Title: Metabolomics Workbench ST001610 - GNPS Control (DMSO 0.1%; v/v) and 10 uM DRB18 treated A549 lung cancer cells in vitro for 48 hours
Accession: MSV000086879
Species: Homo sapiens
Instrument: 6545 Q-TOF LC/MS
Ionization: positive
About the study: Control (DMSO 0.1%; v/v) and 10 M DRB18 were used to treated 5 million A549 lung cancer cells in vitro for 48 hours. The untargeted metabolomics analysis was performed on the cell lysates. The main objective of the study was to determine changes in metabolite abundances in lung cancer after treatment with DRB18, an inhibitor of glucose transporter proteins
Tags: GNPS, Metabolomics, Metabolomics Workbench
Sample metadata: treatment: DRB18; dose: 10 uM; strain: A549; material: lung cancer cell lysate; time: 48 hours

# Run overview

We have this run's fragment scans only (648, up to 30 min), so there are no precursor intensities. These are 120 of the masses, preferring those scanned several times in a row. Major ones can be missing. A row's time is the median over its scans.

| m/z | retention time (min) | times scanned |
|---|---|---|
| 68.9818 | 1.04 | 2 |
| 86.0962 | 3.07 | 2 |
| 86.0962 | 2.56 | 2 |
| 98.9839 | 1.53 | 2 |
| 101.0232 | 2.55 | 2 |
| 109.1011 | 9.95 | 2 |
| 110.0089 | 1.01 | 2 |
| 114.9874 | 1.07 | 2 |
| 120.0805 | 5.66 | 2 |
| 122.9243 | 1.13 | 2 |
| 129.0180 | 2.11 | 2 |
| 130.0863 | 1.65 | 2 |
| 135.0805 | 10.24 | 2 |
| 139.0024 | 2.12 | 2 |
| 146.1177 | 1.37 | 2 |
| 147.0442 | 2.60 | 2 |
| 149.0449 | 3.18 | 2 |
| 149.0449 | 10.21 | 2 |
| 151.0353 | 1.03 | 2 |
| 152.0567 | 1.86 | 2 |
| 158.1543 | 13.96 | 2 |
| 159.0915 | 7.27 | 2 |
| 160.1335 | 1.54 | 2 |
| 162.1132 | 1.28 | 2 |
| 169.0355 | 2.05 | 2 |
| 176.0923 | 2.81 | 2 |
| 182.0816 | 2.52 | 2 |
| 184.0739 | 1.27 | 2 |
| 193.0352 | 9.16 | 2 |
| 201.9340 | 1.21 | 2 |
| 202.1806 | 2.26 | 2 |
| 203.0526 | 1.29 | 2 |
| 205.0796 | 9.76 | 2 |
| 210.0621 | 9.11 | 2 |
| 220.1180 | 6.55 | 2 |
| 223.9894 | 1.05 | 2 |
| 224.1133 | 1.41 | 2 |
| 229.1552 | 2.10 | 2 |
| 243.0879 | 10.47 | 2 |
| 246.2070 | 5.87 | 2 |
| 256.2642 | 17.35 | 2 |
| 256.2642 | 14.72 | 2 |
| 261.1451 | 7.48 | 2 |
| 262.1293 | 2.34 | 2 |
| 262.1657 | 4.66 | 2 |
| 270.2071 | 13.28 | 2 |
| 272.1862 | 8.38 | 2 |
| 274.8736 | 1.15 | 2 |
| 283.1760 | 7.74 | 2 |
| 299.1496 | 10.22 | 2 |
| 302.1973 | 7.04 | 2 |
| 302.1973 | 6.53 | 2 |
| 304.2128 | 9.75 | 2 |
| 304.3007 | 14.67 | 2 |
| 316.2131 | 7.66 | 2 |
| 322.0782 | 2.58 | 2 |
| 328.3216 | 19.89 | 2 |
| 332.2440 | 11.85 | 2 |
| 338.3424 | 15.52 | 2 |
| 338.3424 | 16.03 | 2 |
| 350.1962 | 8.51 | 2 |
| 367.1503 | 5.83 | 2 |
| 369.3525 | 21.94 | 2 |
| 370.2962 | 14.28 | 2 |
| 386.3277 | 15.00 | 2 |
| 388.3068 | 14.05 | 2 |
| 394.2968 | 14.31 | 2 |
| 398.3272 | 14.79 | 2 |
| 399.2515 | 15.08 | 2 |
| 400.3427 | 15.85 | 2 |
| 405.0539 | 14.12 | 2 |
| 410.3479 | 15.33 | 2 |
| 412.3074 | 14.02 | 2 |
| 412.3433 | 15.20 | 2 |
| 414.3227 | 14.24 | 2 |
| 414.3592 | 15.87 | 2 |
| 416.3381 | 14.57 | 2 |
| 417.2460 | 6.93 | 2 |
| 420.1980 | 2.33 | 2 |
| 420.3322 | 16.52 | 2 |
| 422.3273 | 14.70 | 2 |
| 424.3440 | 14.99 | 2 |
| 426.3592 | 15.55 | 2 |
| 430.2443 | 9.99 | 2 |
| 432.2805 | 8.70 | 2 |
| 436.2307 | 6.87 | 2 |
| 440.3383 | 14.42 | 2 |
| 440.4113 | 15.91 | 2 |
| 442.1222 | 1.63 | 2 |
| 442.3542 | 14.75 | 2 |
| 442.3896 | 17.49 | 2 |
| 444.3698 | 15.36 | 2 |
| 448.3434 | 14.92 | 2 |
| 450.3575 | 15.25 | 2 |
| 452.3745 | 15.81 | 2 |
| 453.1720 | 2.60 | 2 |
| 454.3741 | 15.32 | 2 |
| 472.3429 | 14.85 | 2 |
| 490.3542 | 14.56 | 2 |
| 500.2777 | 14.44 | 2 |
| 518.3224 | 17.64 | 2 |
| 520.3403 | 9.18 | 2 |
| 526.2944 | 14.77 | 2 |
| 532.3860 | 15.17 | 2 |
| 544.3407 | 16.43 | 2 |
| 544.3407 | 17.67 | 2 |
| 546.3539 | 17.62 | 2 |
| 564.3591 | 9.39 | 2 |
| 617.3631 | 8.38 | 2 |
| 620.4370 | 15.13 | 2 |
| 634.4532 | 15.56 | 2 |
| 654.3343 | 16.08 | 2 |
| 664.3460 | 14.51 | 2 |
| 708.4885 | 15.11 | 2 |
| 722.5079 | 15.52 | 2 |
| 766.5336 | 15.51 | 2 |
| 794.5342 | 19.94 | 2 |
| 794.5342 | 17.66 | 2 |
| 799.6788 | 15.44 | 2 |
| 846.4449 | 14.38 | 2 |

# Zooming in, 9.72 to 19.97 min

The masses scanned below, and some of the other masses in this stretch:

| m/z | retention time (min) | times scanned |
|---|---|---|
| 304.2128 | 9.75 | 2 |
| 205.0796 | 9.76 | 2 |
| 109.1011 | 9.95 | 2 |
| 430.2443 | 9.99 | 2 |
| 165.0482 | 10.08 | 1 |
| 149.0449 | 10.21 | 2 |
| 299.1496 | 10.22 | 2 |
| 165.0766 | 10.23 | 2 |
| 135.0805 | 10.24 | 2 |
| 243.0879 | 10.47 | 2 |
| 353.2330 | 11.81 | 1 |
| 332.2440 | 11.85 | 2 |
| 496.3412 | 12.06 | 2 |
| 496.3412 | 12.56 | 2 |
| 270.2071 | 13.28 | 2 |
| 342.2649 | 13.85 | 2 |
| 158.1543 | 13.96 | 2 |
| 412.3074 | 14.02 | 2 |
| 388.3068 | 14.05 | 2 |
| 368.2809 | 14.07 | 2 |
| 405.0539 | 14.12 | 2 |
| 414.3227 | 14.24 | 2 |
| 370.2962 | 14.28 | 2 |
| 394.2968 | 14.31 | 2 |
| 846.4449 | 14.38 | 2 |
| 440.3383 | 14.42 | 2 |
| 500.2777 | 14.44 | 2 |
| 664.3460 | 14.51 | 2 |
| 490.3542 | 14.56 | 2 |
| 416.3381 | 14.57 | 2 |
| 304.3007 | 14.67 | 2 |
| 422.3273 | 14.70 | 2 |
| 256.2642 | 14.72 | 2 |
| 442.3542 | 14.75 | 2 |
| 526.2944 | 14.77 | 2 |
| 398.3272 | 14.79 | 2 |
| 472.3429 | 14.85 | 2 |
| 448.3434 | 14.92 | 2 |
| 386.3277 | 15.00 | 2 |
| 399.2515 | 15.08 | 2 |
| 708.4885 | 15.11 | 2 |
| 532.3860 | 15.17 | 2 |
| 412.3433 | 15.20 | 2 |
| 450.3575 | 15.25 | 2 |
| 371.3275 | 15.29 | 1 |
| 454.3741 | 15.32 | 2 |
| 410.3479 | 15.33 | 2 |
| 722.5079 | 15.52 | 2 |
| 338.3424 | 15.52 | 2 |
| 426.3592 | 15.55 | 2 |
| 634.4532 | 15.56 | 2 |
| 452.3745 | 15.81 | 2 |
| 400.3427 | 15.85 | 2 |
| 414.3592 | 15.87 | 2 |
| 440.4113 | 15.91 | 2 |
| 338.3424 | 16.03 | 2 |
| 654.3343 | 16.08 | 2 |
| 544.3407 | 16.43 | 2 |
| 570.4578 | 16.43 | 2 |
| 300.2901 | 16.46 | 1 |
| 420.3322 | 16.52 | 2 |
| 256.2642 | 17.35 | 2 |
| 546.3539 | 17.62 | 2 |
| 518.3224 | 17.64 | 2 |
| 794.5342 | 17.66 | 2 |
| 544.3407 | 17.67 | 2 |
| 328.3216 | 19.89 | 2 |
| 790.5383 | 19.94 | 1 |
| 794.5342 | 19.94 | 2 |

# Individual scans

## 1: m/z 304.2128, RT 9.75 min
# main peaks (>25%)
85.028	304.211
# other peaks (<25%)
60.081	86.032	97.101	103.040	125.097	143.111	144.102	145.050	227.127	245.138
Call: acylcarnitine; CAR 8:0;O; C15H29NO5; [M+H]+.
Peaks:
  304.211 precursor
  245.138 C12H21O5+ (C3H9N lost)
  144.102 C7H14NO2+ (C8H16O3 lost)
  97.101 C7H13+
  85.028 C4H5O2+
  60.081 C3H10N+

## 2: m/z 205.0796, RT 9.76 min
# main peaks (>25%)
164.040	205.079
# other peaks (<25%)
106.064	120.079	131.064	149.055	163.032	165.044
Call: Likely formula C11H12N2S ([M+H]+, ion C11H13N2S+). (p = 0.91).
Peaks:
  205.079 precursor
  164.040 C8H8N2S+•
  163.032 C8H7N2S+ (C3H6 lost)
  106.064 C7H8N+ (C4H5NS lost)

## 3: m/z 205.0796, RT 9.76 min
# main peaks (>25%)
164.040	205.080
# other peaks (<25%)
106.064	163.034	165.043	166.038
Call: Likely formula C11H12N2S ([M+H]+, ion C11H13N2S+). (p = 0.91).
Peaks:
  205.080 precursor
  164.040 C8H8N2S+•

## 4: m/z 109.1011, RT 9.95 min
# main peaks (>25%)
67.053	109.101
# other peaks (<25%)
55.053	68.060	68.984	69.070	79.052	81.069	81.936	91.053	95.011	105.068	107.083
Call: Best ion formula, uncertain: C8H13+. The call may need more than this one scan. (p = 0.72).
Peaks:
  109.101 precursor
  81.069 C6H9+ (C2H4 lost)
  69.070 C5H9+ (C3H4 lost)
  67.053 C5H7+ (C3H6 lost)

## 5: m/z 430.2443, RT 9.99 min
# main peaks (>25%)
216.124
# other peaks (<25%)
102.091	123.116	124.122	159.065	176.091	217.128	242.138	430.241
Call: Fragments with one fitting formula: 159.065 C7H11O4+, 123.116 C9H15+.

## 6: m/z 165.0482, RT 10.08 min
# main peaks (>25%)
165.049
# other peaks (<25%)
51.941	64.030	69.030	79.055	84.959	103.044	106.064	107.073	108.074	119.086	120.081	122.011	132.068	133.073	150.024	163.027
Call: Likely formula C8H8N2S ([M+H]+, ion C8H9N2S+). (p = 0.93).
Structure candidates for C8H8N2S [M+H]+, most likely first:
  5-methyl-1,3-dihydrobenzimidazole-2-thione, Cc1ccc2[nH]c(=S)[nH]c2c1 (0.31)
  4-methyl-1,3-dihydrobenzimidazole-2-thione, Cc1cccc2[nH]c(=S)[nH]c12 (0.07)
  none of these (0.62)
Peaks:
  165.049 precursor
  150.024 C7H6N2S+•
  132.068 C8H8N2+•
  107.073 C7H9N+•
  106.064 C7H8N+ (CHNS lost)
  64.030 C5H4+•

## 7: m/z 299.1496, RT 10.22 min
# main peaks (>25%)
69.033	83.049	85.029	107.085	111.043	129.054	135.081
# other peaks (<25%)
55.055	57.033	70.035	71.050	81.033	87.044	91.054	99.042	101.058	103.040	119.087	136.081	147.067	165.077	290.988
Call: Likely formula C15H22O6 ([M+H]+, ion C15H23O6+). (p = 0.97).
Structure candidates for C15H22O6 [M+H]+, most likely first:
  Cc1ccc(C2OCC(O)C(C(O)C(O)CO)O2)cc1C (0.14)
  Cc1ccc(C2OC(CO)C(O)C(C(O)CO)O2)cc1C (0.11)
  Cc1ccc(C2OCC(O)C(C(O)C(O)CO)O2)c(C)c1 (0.05)
  none of these (0.70)
Peaks:
  135.081 C9H11O+ (C6H12O5 lost)
  129.054 C6H9O3+ (C9H14O3 lost)
  111.043 C6H7O2+ (C9H16O4 lost)
  107.085 C8H11+ (C7H12O6 lost)
  103.040 C4H7O3+ (C11H16O3 lost)
  91.054 C7H7+
  87.044 C4H7O2+
  85.029 C4H5O2+
  83.049 C5H7O+
  81.033 C5H5O+
  71.050 C4H7O+
  69.033 C4H5O+
  57.033 C3H5O+
  55.055 C4H7+

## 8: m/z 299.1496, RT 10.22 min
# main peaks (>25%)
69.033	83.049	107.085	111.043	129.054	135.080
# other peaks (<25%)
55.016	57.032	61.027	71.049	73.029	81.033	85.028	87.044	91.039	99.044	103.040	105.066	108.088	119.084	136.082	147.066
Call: Likely formula C15H22O6 ([M+H]+, ion C15H23O6+). (p = 0.97).
Structure candidates for C15H22O6 [M+H]+, most likely first:
  Cc1ccc(C2OCC(O)C(C(O)C(O)CO)O2)cc1C (0.14)
  Cc1ccc(C2OC(CO)C(O)C(C(O)CO)O2)cc1C (0.11)
  Cc1ccc(C2OCC(O)C(C(O)C(O)CO)O2)c(C)c1 (0.05)
  none of these (0.70)
Peaks:
  135.080 C9H11O+ (C6H12O5 lost)
  129.054 C6H9O3+ (C9H14O3 lost)
  111.043 C6H7O2+ (C9H16O4 lost)
  107.085 C8H11+ (C7H12O6 lost)
  99.044 C5H7O2+
  91.039 C3H7O3+
  87.044 C4H7O2+
  85.028 C4H5O2+
  83.049 C5H7O+
  81.033 C5H5O+
  73.029 C3H5O2+
  71.049 C4H7O+
  69.033 C4H5O+

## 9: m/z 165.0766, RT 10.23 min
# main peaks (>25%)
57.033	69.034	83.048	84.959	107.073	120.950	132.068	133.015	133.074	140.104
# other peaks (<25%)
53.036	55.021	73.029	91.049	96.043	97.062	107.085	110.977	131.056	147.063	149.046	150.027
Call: Ion formula C6H13O5+; adduct and structure open. A better scan would help confirm this.

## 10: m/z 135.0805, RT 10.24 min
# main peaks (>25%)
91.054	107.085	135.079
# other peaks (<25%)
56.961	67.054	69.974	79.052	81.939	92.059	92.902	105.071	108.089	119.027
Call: Mass differences fit CO to 107.085. Candidate ion formulas, none certain: C9H11O+, score 0.81. If C9H11O+: assigned ions: 107.085 C8H11+, 91.054 C7H7+, 67.054 C5H7+. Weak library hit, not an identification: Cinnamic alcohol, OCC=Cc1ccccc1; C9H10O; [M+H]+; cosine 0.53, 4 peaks.

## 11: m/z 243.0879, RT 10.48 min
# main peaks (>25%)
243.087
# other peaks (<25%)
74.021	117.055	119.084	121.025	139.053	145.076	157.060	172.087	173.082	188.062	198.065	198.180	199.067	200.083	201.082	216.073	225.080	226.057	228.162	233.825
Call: [M+H]+ of C12H10N4O2; a weak lead is lumichrome, Cc1cc2nc3[nH]c(=O)[nH]c(=O)c3nc2cc1C or something close to it. A better scan would help confirm this. (p = 0.54).
Structure candidates for C12H10N4O2 [M+H]+, most likely first:
  lumichrome, Cc1cc2nc3[nH]c(=O)[nH]c(=O)c3nc2cc1C (0.24)
  9,10-dimethylbenzo[g]pteridine-2,4-dione, Cc1cccc2nc3c(=O)[nH]c(=O)nc-3n(C)c12 (0.03)
  none of these (0.73)
Peaks:
  243.087 precursor
  198.065 C11H8N3O+ (CH3NO lost)
  173.082 C9H9N4+ (C3H2O2 lost)
  172.087 C10H10N3+ (C2HNO2 lost)
  145.076 C9H9N2+ (C3H2N2O2 lost)

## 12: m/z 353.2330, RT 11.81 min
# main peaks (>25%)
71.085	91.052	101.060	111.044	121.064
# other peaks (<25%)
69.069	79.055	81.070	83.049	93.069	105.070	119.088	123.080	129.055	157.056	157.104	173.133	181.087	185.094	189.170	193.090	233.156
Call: Ion formula C20H33O5+; adduct and structure open. (p = 1.00).
Structure candidates, most likely first:
  PGI2, CCCCCC(O)C=CC1C(O)CC2OC(=CCCCC(=O)O)CC21 as [M+H]+ (0.12)
  6-keto-PGF1a, CCCCCC(O)C=CC1C(O)CC(O)C1CC(=O)CCCCC(=O)O as [M+H-H2O]+ (0.05)
  none of these (0.83)
Peaks:
  173.133 C13H17+ (C7H16O5 lost)
  129.055 C6H9O3+
  123.080 C8H11O+
  121.064 C8H9O+
  111.044 C6H7O2+
  105.070 C8H9+
  101.060 C5H9O2+
  93.069 C7H9+
  83.049 C5H7O+
  81.070 C6H9+
  71.085 C5H11+

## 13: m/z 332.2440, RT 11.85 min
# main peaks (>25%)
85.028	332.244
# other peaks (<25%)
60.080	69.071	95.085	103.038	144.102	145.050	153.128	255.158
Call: CAR 10:0;O, C17H33NO5, [M+H]+; acylcarnitine by its class-specific fragments.
Peaks:
  332.244 precursor
  255.158 C14H23O4+
  145.050 C6H9O4+ (C11H25NO lost)
  144.102 C7H14NO2+ (C10H20O3 lost)
  85.028 C4H5O2+
  69.071 C5H9+
  60.080 C3H10N+

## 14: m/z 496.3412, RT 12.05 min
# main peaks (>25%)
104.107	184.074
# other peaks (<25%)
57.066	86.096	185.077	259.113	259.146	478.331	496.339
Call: LPC 16:0, C24H50NO7P, [M+H]+; lysophosphatidylcholine by its class-specific fragments.
Peaks:
  496.339 precursor
  104.107 C5H14NO+
  86.096 C5H12N+

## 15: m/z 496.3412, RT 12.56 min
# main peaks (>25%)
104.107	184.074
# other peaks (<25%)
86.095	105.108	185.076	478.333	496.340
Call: lysophosphatidylcholine; LPC 16:0; C24H50NO7P; [M+H]+.
Peaks:
  496.340 precursor
  184.074 C5H15NO4P+
  104.107 C5H14NO+

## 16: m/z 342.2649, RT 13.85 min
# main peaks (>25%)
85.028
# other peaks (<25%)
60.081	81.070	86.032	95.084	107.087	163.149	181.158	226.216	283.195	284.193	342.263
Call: Ion formula C19H36NO4+; adduct and structure open. (p = 1.00). Class: Fatty Acyls.
Peaks:
  342.263 precursor
  181.158 C12H21O+ (C7H15NO3 lost)
  85.028 C4H5O2+
  81.070 C6H9+
  60.081 C3H10N+

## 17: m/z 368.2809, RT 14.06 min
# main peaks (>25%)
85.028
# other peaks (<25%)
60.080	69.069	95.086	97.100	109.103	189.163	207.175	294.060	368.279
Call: Lipid: CAR 14:2 (C21H37NO4, [M+H]+).
Peaks:
  368.279 precursor
  189.163 C14H21+ (C7H17NO4 lost)
  85.028 C4H5O2+
  60.080 C3H10N+

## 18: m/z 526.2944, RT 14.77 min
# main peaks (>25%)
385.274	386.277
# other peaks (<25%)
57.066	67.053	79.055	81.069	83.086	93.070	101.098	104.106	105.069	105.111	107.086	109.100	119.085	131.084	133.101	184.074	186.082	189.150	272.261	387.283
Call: Ion formula C27H45NO7P+; adduct and structure open. (p = 0.98).
Peaks:
  385.274 C25H37O3+ (C2H8NO4P lost)
  189.150 C13H19N+•
  184.074 C5H15NO4P+
  133.101 C10H13+
  119.085 C9H11+
  107.086 C8H11+
  105.069 C8H9+
  104.106 C5H14NO+
  93.070 C7H9+
  83.086 C6H11+
  81.069 C6H9+
  67.053 C5H7+

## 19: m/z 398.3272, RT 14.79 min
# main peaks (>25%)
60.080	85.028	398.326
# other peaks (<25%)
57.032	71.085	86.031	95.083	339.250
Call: Candidate ion formulas, none certain: C23H44NO4+, score 0.55. If right, neutral C23H43NO4, [M+H]+. If C23H44NO4+: assigned ions: 85.028 C4H5O2+, 60.080 C3H10N+.

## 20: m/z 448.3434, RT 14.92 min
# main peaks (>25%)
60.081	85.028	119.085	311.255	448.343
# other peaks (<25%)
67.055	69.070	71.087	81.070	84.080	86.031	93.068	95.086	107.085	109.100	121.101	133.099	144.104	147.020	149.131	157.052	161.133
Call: Ion formula C27H46NO4+; adduct and structure open. (p = 1.00).
Peaks:
  448.343 precursor
  161.133 C12H17+
  149.131 C11H17+
  121.101 C9H13+
  119.085 C9H11+
  107.085 C8H11+
  95.086 C7H11+
  85.028 C4H5O2+
  84.080 C5H10N+
  81.070 C6H9+
  69.070 C5H9+
  67.055 C5H7+
  60.081 C3H10N+

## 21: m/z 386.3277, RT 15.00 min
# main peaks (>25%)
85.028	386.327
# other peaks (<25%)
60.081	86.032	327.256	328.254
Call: Ion formula C22H44NO4+; adduct and structure open. (p = 1.00).
Peaks:
  386.327 precursor
  85.028 C4H5O2+
  60.081 C3H10N+

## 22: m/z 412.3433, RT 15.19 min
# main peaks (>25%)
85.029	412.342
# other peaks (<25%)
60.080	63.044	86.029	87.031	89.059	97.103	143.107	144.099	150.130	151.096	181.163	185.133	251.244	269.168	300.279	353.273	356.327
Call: Ion formula C24H46NO4+; adduct and structure open. (p = 1.00).
Peaks:
  412.342 precursor
  185.133 C14H17+
  151.096 C6H15O4+
  85.029 C4H5O2+
  63.044 C2H7O2+
  60.080 C3H10N+

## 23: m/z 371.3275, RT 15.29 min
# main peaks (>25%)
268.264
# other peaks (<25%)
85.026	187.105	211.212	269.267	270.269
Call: Candidate ion formulas, none certain: C21H43N2O3+, score 0.43. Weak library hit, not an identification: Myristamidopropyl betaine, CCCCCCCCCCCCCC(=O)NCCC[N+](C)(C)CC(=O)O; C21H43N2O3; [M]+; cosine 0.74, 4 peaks.

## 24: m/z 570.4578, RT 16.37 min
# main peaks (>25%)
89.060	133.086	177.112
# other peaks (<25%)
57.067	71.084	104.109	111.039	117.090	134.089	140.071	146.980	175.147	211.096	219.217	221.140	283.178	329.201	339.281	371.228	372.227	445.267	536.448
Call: Likely formula C29H60O9 ([M+NH4]+, ion C29H64NO9+). (p = 0.93). Class: Organooxygen compounds.
Structure candidates for C29H60O9 [M+NH4]+, most likely first:
  CCCCCCCCCCCC(C)OCCOCCOCCOCCOCCOCCOCCOCCO (0.26)
  CCCCCCCCCCCCCOCCOCCOCCOCCOCCOCCOCCOCCO (0.14)
  CCCCCCCCCCC(CC)OCCOCCOCCOCCOCCOCCOCCOCCO (in silico) (0.04)
  CCCCCCC(CCCCCC)OCCOCCOCCOCCOCCOCCOCCOCCO (in silico) (0.03)
  none of these (0.53)
Peaks:
  371.228 C16H35O9+ (C13H29N lost)
  177.112 C8H17O4+
  133.086 C6H13O3+
  89.060 C4H9O2+

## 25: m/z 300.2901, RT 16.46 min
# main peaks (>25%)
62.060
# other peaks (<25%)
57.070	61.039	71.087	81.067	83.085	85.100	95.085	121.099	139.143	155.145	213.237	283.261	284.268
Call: Putatively Palmitoylethanolamide (C18H37NO2, [M+H]+): CCCCCCCCCCCCCCCC(=O)NCCO Shorthand NAE 16:0. The spectrum does not place double bonds or branches.
Peaks:
  95.085 C7H11+
  83.085 C6H11+
  62.060 C2H8NO+
  57.070 C4H9+

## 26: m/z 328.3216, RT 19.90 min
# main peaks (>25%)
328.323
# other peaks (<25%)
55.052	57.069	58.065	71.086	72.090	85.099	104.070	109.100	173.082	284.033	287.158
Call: Fragments with one fitting formula: 58.065 C3H8N+, 57.069 C4H9+.

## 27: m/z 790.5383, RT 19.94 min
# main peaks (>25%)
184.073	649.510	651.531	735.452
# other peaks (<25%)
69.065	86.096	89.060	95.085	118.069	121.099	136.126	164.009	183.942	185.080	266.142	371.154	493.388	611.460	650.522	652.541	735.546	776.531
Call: Best ion formula, uncertain: C45H77NO8P+. (p = 0.59).
Peaks:
  651.531 C43H71O4+ (C2H6NO4P lost)
  493.388 C30H53O5+
  185.080 C9H13O4+
  184.073 C5H15NO4P+
  95.085 C7H11+
  86.096 C5H12N+

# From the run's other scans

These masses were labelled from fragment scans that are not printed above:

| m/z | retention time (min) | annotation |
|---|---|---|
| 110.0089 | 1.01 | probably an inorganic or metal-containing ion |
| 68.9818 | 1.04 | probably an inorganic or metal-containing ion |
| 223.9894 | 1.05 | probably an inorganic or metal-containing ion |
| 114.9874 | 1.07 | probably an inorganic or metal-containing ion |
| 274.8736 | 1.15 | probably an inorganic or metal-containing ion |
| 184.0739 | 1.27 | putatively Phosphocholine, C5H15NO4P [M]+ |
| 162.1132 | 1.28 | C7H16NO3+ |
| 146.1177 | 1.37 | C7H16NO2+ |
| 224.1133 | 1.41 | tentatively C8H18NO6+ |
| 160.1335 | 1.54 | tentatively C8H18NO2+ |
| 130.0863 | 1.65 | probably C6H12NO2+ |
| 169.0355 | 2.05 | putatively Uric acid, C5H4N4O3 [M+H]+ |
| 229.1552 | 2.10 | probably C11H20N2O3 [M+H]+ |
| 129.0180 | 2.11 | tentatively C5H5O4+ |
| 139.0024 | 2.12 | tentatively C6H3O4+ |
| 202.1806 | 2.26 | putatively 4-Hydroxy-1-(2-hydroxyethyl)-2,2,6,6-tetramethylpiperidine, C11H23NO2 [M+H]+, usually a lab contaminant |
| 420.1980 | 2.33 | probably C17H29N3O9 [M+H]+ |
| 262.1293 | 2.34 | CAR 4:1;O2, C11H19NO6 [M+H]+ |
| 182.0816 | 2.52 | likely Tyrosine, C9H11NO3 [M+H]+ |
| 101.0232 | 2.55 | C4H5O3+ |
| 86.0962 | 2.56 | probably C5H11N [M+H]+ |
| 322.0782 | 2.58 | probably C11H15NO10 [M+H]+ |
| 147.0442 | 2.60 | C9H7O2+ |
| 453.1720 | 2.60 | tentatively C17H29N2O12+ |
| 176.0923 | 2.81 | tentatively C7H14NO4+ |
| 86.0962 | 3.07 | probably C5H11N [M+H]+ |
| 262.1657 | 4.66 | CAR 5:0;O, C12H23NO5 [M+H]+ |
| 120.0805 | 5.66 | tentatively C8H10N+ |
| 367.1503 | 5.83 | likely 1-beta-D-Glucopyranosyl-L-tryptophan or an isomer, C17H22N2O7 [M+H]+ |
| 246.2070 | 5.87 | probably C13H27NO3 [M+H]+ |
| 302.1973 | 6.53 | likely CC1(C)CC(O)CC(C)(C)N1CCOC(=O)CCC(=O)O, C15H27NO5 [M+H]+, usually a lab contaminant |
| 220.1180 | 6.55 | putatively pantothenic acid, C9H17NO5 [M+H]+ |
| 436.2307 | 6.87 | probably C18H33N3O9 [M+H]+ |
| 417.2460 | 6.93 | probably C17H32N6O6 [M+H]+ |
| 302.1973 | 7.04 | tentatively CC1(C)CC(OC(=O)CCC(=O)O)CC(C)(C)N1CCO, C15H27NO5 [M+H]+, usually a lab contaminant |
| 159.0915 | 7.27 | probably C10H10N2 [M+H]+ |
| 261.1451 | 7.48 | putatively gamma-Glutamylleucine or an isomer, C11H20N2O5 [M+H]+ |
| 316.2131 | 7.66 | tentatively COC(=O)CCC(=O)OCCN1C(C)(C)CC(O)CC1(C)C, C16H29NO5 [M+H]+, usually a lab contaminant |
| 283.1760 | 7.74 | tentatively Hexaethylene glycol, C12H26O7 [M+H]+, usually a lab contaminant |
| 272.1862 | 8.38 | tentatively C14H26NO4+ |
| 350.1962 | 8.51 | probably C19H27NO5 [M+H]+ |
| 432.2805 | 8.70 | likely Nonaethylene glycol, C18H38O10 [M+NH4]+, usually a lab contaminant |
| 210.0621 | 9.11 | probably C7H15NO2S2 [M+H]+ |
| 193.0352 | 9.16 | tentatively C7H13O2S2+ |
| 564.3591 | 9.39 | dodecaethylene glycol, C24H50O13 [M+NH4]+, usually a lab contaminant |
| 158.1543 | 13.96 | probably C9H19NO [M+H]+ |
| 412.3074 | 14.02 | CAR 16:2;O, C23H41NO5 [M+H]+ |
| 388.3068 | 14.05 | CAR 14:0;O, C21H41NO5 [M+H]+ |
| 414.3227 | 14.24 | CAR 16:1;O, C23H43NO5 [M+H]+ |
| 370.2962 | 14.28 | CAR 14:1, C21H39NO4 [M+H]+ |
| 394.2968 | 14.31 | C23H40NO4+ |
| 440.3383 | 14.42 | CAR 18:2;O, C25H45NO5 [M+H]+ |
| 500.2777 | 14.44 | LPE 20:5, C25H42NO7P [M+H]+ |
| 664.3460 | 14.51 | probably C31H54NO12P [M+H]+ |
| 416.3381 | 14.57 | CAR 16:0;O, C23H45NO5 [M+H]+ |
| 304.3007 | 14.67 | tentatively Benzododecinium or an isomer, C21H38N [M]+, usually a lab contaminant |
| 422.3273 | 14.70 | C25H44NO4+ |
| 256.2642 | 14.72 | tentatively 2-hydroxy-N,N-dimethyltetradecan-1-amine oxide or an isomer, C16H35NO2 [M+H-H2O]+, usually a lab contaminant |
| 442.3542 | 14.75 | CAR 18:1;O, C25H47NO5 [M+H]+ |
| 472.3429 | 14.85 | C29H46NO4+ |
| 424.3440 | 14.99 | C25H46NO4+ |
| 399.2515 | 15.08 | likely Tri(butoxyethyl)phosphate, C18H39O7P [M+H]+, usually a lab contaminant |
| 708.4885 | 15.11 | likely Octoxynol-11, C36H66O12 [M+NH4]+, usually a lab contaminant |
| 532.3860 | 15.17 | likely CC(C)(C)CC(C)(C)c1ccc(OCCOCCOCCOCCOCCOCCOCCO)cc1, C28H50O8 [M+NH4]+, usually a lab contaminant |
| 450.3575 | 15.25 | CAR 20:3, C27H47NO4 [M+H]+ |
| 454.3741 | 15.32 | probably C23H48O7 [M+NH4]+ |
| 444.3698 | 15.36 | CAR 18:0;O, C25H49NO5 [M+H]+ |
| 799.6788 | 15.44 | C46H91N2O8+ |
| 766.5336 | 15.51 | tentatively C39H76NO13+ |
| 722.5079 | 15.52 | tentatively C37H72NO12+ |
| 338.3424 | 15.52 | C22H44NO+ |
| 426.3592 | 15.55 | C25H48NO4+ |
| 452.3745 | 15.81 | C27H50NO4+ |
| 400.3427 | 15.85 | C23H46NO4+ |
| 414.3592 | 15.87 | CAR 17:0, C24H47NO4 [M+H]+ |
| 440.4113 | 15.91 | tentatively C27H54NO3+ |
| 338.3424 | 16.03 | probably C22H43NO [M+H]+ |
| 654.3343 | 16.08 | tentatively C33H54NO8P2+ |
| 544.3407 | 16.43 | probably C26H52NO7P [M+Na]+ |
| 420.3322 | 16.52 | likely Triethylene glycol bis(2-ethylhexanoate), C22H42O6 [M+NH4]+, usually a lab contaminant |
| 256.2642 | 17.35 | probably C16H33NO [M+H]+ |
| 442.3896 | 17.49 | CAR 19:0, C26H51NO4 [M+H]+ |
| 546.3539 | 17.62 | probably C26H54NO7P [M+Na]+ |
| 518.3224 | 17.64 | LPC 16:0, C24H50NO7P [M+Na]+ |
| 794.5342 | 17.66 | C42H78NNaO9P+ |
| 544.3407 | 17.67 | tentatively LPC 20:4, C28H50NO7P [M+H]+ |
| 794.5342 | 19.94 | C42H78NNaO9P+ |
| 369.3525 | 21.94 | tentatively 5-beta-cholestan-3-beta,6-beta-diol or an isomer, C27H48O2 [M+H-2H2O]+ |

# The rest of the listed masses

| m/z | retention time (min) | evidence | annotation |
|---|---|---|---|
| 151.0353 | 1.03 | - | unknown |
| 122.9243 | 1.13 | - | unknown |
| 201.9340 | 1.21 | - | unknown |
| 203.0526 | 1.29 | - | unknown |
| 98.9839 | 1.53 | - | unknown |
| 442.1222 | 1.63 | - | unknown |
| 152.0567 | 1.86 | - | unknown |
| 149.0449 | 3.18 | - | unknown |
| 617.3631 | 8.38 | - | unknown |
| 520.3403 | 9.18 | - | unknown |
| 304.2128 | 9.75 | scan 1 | CAR 8:0;O, C15H29NO5 [M+H]+ |
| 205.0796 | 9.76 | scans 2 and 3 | probably C11H12N2S [M+H]+ |
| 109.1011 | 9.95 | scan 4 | tentatively C8H13+ |
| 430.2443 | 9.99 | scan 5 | unknown |
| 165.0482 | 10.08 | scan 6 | probably C8H8N2S [M+H]+ |
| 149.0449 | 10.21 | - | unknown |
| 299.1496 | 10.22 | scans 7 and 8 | probably C15H22O6 [M+H]+ |
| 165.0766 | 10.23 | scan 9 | probably C6H13O5+ |
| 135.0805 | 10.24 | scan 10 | unknown |
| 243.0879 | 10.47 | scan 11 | tentatively lumichrome or an isomer, C12H10N4O2 [M+H]+ |
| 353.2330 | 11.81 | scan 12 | C20H33O5+ |
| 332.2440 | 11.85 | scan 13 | CAR 10:0;O, C17H33NO5 [M+H]+ |
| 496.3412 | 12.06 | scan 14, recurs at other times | LPC 16:0, C24H50NO7P [M+H]+ (perhaps background, or a peak's tail) |
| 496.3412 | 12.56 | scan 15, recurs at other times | LPC 16:0, C24H50NO7P [M+H]+ (perhaps background, or a peak's tail) |
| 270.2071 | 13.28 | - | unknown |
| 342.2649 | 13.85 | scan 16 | C19H36NO4+ |
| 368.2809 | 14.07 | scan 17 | CAR 14:2, C21H37NO4 [M+H]+ |
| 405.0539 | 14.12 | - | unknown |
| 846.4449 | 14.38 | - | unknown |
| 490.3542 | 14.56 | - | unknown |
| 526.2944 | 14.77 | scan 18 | C27H45NO7P+ |
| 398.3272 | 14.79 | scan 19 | unknown |
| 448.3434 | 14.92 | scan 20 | C27H46NO4+ |
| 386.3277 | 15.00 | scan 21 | C22H44NO4+ |
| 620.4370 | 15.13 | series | likely a PEG-type polymer or detergent, in a series with steps of C2H4O |
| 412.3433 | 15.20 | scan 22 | C24H46NO4+ |
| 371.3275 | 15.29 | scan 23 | unknown |
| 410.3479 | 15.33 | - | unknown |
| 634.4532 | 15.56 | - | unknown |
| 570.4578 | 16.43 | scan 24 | probably C29H60O9 [M+NH4]+ |
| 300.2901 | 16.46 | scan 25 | putatively Palmitoylethanolamide or an isomer, C18H37NO2 [M+H]+ |
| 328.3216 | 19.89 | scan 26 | unknown |
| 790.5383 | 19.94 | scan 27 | tentatively C45H77NO8P+ |